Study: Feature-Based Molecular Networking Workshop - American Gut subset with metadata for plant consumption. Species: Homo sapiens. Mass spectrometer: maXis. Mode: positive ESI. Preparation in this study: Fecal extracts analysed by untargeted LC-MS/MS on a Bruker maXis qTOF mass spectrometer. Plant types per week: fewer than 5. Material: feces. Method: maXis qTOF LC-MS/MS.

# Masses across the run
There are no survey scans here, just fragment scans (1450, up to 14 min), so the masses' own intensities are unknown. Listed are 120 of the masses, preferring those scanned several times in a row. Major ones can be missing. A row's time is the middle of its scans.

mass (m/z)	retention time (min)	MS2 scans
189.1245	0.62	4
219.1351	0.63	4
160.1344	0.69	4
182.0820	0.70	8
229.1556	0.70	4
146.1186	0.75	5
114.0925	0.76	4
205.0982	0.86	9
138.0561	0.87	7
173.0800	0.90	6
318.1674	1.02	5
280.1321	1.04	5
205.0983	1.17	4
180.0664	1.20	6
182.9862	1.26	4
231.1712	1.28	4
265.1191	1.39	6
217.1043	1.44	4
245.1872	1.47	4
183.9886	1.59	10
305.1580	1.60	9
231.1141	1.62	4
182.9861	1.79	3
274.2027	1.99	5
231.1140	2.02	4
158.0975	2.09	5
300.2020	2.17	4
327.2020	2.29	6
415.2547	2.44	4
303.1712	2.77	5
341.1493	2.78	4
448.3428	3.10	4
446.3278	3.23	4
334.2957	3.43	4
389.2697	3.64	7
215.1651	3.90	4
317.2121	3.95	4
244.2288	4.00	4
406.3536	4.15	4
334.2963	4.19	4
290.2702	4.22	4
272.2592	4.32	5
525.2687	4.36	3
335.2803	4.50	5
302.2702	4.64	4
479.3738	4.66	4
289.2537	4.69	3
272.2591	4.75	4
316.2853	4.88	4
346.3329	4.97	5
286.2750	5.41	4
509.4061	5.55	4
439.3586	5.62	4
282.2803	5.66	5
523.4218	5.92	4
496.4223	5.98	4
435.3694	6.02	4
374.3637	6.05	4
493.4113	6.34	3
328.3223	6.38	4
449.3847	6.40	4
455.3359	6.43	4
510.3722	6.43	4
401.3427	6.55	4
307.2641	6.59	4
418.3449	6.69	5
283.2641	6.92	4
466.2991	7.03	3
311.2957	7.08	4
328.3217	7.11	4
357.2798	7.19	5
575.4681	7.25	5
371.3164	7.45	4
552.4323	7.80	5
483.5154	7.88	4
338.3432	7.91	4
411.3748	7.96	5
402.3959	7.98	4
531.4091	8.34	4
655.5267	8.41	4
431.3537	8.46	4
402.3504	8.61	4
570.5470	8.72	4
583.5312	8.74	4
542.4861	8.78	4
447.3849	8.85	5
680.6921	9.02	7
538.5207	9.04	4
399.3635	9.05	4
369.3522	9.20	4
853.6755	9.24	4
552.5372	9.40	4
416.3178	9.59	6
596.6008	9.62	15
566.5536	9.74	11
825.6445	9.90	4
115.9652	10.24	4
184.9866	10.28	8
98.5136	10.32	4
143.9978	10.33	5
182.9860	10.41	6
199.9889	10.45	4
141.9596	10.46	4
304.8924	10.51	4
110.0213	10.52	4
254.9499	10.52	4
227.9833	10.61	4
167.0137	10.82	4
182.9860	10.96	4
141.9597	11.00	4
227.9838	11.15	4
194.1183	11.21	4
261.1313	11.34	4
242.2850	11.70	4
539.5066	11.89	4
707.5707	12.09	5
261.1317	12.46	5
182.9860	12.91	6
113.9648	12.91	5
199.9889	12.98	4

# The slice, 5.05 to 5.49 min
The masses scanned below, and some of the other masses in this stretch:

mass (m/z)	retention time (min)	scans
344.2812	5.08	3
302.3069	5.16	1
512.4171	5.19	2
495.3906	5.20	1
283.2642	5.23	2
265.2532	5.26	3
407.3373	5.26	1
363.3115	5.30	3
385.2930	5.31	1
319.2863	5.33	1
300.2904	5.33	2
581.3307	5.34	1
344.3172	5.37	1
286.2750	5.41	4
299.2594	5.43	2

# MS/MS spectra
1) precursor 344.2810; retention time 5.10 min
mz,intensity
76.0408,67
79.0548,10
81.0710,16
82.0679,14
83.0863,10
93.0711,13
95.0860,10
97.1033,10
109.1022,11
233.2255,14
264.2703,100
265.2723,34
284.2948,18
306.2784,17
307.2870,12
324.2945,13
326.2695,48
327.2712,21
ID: Ion formula C19H38NO4+; adduct and structure open.
Peak formulas, by exact mass: 326.2695 = C19H36NO3+; 264.2703 = C18H34N+; 109.1022 = C8H13+; 95.0860 = C7H11+; 93.0711 = C7H9+; 83.0863 = C6H11+; 81.0710 = C6H9+; 79.0548 = C6H7+

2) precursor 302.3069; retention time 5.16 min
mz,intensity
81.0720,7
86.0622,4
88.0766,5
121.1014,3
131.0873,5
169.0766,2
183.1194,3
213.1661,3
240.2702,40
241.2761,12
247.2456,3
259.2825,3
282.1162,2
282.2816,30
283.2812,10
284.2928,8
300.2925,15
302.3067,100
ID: C18H40NO2+; most likely C18H39NO2 as [M+H]+. No structure assigned.

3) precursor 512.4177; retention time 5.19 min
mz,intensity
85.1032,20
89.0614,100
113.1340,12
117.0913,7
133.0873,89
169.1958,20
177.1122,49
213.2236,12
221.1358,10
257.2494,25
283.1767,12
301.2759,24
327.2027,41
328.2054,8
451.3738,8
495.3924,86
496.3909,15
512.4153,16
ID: C26H58NO8+; most likely C26H54O8 as [M+NH4]+. No structure assigned. Likely class: Organooxygen compounds.
Chance of each structure for C26H54O8 [M+NH4]+: 59% Dodecylheptaglycol, CCCCCCCCCCCCOCCOCCOCCOCCOCCOCCOCCO; 41% none of these
Peak formulas, by exact mass: 512.4153 = C26H58NO8+ (precursor); 495.3924 = C26H55O8+; 327.2027 = C14H31O8+; 283.1767 = C12H27O7+; 257.2494 = C16H33O2+; 213.2236 = C14H29O+; 177.1122 = C8H17O4+; 169.1958 = C12H25+; 133.0873 = C6H13O3+; 117.0913 = C6H13O2+; 113.1340 = C8H17+

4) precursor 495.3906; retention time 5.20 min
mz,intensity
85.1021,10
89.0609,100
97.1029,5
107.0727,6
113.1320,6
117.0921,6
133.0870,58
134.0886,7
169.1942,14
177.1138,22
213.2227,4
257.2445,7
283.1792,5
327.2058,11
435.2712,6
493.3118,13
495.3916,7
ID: Appears at about the same time as scan 3, and together they fit one molecule, C26H54O8, as [M+NH4]+ there and [M+H]+ here. That would make the ion C26H55O8+.
Peak formulas, by exact mass: 495.3916 = C26H55O8+ (precursor); 213.2227 = C14H29O+; 177.1138 = C8H17O4+; 133.0870 = C6H13O3+; 117.0921 = C6H13O2+; 89.0609 = C4H9O2+; 85.1021 = C6H13+

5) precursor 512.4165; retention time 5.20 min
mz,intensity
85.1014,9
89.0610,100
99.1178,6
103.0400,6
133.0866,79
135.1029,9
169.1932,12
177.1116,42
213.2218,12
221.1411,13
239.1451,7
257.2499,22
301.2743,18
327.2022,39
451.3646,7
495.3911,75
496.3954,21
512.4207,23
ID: C26H58NO8+; most likely C26H54O8 as [M+NH4]+. No structure assigned. Likely class: Organooxygen compounds.
Chance of each structure for C26H54O8 [M+NH4]+: 52% Dodecylheptaglycol, CCCCCCCCCCCCOCCOCCOCCOCCOCCOCCOCCO; 48% none of these
Peak formulas, by exact mass: 512.4207 = C26H58NO8+ (precursor); 495.3911 = C26H55O8+; 451.3646 = C24H51O7+; 327.2022 = C14H31O8+; 257.2499 = C16H33O2+; 221.1411 = C13H19NO2+•; 213.2218 = C14H29O+; 135.1029 = C6H15O3+; 133.0866 = C6H13O3+; 103.0400 = C4H7O3+; 99.1178 = C7H15+; 89.0610 = C4H9O2+; 85.1014 = C6H13+

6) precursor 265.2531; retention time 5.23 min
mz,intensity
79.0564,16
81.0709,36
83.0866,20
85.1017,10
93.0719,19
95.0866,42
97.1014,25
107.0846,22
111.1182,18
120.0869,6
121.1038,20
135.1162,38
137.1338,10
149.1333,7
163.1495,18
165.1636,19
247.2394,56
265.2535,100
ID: Ion formula C18H33O+; adduct and structure open. A better scan would help confirm this.

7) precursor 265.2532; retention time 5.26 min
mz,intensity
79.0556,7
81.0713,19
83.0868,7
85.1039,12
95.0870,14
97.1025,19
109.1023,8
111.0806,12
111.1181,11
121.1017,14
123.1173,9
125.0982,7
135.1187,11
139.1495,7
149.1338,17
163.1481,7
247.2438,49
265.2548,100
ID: Ion formula C18H33O+; adduct and structure open. Likely class: Fatty Acyls.
Peak formulas, by exact mass: 265.2548 = C18H33O+ (precursor); 247.2438 = C18H31+; 149.1338 = C11H17+; 139.1495 = C10H19+; 123.1173 = C9H15+; 121.1017 = C9H13+; 111.1181 = C8H15+; 111.0806 = C7H11O+; 109.1023 = C8H13+; 97.1025 = C7H13+; 95.0870 = C7H11+; 83.0868 = C6H11+; 81.0713 = C6H9+; 79.0556 = C6H7+

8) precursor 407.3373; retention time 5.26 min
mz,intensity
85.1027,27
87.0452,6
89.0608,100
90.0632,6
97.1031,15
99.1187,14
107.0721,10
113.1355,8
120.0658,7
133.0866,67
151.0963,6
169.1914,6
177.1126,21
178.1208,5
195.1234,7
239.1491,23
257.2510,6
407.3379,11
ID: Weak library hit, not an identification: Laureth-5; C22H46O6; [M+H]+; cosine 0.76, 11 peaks. Candidate ion formulas, none certain: C22H47O6+ 0.70. The first would be C22H46O6 as [M+H]+. Under C22H47O6+: fragment formulas: 239.1491 C10H23O6+, 195.1234 C8H19O5+, 87.0452 C4H7O2+, 85.1027 C6H13+.

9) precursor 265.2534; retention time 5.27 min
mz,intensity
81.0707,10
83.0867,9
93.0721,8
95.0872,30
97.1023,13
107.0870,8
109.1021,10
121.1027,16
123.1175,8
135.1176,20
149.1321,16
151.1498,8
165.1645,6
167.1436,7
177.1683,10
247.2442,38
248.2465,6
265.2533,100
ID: Ion formula C18H33O+; adduct and structure open. Likely class: Fatty Acyls.
Peak formulas, by exact mass: 265.2533 = C18H33O+ (precursor); 247.2442 = C18H31+; 167.1436 = C11H19O+; 165.1645 = C12H21+; 151.1498 = C11H19+; 135.1176 = C10H15+; 123.1175 = C9H15+; 121.1027 = C9H13+; 109.1021 = C8H13+; 107.0870 = C8H11+; 97.1023 = C7H13+; 83.0867 = C6H11+; 81.0707 = C6H9+

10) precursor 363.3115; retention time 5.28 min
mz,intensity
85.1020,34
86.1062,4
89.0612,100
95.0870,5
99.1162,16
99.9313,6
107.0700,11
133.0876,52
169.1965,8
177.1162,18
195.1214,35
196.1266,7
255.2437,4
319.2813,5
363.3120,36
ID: Ion formula C20H43O5+; adduct and structure open. A better scan would help confirm this.

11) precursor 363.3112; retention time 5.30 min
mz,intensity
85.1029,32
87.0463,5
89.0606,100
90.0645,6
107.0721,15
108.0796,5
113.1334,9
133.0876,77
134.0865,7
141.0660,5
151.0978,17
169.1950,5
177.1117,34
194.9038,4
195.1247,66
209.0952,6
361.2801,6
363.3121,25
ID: C20H43O5+; most likely C20H42O5 as [M+H]+. No structure assigned. Likely class: Organooxygen compounds. A better scan would help confirm this.
Peak formulas, by exact mass: 363.3121 = C20H43O5+ (precursor); 195.1247 = C8H19O5+; 151.0978 = C6H15O4+; 113.1334 = C8H17+

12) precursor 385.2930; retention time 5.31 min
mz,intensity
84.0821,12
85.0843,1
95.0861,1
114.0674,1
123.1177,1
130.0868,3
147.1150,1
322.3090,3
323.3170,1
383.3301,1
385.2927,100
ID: Comes out with scan 11, and together they fit one molecule, C20H42O5, as [M+H]+ there and [M+Na]+ here. Going by this scan only: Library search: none. Formula: undetermined. Low-mass fragments fit 123.1177 C9H15+, 95.0861 C7H11+, 84.0821 C5H10N+. Commonly read as 84.0821 (lysine or pipecolate immonium), though other structures fit.

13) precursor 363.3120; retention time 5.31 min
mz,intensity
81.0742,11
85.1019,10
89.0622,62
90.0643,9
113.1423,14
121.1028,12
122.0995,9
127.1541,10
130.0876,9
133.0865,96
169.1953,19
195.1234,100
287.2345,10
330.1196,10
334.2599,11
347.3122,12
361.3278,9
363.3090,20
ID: Tentatively 3,6,9,12-Tetraoxatetracosan-1-ol, CCCCCCCCCCCCOCCOCCOCCOCCO or a related isomer (C20H42O5, [M+H]+). Likely class: Organooxygen compounds.
Chance of each structure for C20H42O5 [M+H]+: 43% 3,6,9,12-Tetraoxatetracosan-1-ol, CCCCCCCCCCCCOCCOCCOCCOCCO; 5% 2-[2-[2-[2-(3-methylundecoxy)ethoxy]ethoxy]ethoxy]ethanol, CCCCCCCCC(C)CCOCCOCCOCCOCCO; 3% 2-[2-[2-[2-(3-ethyldecoxy)ethoxy]ethoxy]ethoxy]ethanol, CCCCCCCC(CC)CCOCCOCCOCCOCCO; 49% none of these
Peak formulas, by exact mass: 363.3090 = C20H43O5+ (precursor); 195.1234 = C8H19O5+; 169.1953 = C12H25+; 121.1028 = C9H13+; 85.1019 = C6H13+

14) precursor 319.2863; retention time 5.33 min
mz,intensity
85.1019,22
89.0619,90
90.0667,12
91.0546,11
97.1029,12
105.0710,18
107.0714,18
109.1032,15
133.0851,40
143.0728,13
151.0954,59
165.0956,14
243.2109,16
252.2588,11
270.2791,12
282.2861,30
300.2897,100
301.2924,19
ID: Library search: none. Formula: undetermined. Low-mass fragments fit 107.0714 C4H11O3+, 105.0710 C8H9+, 91.0546 C7H7+, 85.1019 C6H13+.

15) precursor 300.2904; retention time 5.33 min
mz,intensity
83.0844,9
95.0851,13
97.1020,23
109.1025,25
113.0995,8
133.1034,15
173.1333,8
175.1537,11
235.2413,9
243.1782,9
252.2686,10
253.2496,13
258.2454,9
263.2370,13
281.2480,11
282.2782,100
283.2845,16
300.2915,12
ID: Ion formula C18H38NO2+; adduct and structure open.

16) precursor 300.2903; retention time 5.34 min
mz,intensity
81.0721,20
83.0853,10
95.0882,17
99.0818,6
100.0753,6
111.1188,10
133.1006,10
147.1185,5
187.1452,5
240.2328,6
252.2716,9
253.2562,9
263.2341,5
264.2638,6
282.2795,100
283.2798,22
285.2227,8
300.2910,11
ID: Ion formula C18H38NO2+; adduct and structure open.
Peak formulas, by exact mass: 300.2910 = C18H38NO2+ (precursor); 282.2795 = C18H36NO+; 240.2328 = C15H30NO+; 147.1185 = C11H15+; 100.0753 = C5H10NO+; 99.0818 = C6H11O+; 83.0853 = C6H11+

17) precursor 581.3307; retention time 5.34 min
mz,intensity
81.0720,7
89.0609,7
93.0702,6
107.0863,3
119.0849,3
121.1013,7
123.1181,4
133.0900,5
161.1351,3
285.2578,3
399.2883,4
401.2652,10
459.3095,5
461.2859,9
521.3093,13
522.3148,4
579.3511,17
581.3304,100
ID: Best ion formula, uncertain: C29H50NaO10+.

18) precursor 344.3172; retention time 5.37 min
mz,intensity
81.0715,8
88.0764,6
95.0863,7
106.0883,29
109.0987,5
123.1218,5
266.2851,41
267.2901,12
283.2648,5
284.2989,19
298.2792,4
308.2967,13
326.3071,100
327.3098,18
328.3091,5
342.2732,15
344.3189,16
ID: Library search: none. Candidate ion formulas, none certain: C20H42NO3+ 0.87. The first would be C20H41NO3 as [M+H]+. Under C20H42NO3+: peaks explained: 326.3071 C20H40NO2+, 308.2967 C20H38NO+, 283.2648 C18H35O2+, 266.2851 C18H36N+, 95.0863 C7H11+, 88.0764 C4H10NO+. Neutral losses: H2O to 326.3071, 2 H2O to 308.2967.

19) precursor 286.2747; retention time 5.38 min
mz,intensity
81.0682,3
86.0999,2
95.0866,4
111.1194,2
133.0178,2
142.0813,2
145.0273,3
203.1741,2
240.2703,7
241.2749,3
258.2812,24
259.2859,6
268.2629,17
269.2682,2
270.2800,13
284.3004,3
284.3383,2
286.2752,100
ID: C17H36NO2+; most likely C17H35NO2 as [M+H]+. No structure assigned.

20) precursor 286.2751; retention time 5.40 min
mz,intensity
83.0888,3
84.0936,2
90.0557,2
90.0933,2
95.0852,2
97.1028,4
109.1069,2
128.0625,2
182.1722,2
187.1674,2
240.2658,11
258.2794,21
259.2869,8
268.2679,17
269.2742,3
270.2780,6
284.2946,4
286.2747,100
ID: C17H36NO2+; most likely C17H35NO2 as [M+H]+. No structure assigned.

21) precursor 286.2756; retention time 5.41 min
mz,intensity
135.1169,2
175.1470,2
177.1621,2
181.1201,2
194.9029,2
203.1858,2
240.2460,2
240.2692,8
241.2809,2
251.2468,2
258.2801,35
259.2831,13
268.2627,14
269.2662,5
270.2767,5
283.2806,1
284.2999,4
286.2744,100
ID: C17H36NO2+; most likely C17H35NO2 as [M+H]+. No structure assigned.
Peak formulas, by exact mass: 286.2744 = C17H36NO2+ (precursor); 258.2801 = C16H36NO+; 240.2692 = C16H34N+; 135.1169 = C10H15+

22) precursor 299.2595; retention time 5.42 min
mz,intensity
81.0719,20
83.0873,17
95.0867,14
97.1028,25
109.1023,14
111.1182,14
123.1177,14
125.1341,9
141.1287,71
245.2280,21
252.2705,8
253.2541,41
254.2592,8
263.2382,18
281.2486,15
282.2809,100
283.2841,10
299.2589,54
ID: C18H35O3+; most likely C18H34O3 as [M+H]+. No structure assigned.
Chance of each structure for C18H34O3 [M+H]+: 8% FA 18:1+1O, CCCCCCCCC1OC1CCCCCCCC(=O)O; 5% 10-Oxooctadecanoic acid, CCCCCCCCC(=O)CCCCCCCCC(=O)O; 87% none of these
Peak formulas, by exact mass: 299.2589 = C18H35O3+ (precursor); 281.2486 = C18H33O2+; 263.2382 = C18H31O+; 253.2541 = C17H33O+; 245.2280 = C18H29+; 141.1287 = C9H17O+; 125.1341 = C9H17+; 123.1177 = C9H15+; 111.1182 = C8H15+; 109.1023 = C8H13+; 95.0867 = C7H11+

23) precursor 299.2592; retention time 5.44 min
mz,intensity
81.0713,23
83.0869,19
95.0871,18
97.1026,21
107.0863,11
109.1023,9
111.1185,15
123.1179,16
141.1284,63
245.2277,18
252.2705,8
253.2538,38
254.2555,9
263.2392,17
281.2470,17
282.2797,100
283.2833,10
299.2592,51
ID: C18H35O3+; most likely C18H34O3 as [M+H]+. No structure assigned.
Chance of each structure for C18H34O3 [M+H]+: 8% FA 18:1+1O, CCCCCCCCC1OC1CCCCCCCC(=O)O; 5% 10-Oxooctadecanoic acid, CCCCCCCCC(=O)CCCCCCCCC(=O)O; 87% none of these
Peak formulas, by exact mass: 299.2592 = C18H35O3+ (precursor); 263.2392 = C18H31O+; 253.2538 = C17H33O+; 245.2277 = C18H29+; 141.1284 = C9H17O+; 123.1179 = C9H15+; 109.1023 = C8H13+; 107.0863 = C8H11+; 97.1026 = C7H13+; 83.0869 = C6H11+; 81.0713 = C6H9+

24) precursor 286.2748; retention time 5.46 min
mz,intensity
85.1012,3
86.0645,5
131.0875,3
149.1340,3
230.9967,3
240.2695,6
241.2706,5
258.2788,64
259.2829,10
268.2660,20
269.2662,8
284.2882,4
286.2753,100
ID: Ion formula C17H36NO2+; adduct and structure open. A better scan would help confirm this.

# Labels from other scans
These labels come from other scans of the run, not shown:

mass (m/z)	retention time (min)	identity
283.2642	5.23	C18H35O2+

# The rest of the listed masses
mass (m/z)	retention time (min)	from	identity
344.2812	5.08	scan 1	C19H38NO4+
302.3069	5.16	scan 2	probably C18H39NO2 [M+H]+
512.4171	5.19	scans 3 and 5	probably C26H54O8 [M+NH4]+
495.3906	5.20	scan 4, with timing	probably [M+H]+ of the molecule that gives 512.4171 (C26H54O8)
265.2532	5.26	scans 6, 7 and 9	probably C18H33O+
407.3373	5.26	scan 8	no label
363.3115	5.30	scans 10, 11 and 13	tentatively 3,6,9,12-Tetraoxatetracosan-1-ol or an isomer, C20H42O5 [M+H]+, usually a lab contaminant
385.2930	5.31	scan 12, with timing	probably [M+Na]+ of the molecule that gives 363.3115 (tentatively 3,6,9,12-Tetraoxatetracosan-1-ol or an isomer), usually a lab contaminant
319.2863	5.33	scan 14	no label
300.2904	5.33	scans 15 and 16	probably C18H38NO2+
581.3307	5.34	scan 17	tentatively C29H50NaO10+
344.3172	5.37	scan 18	no label
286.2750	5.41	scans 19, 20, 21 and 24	probably C17H35NO2 [M+H]+
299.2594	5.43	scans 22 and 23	probably C18H34O3 [M+H]+

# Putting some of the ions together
- At 5.19 min, 2 masses probably come from one molecule, C26H54O8: 512.4171 [M+NH4]+ and 495.3906 [M+H]+.
- At 5.30 min, 2 masses probably come from one molecule, tentatively 3,6,9,12-Tetraoxatetracosan-1-ol or an isomer (C20H42O5), usually a lab contaminant: 363.3115 [M+H]+ and 385.2930 [M+Na]+.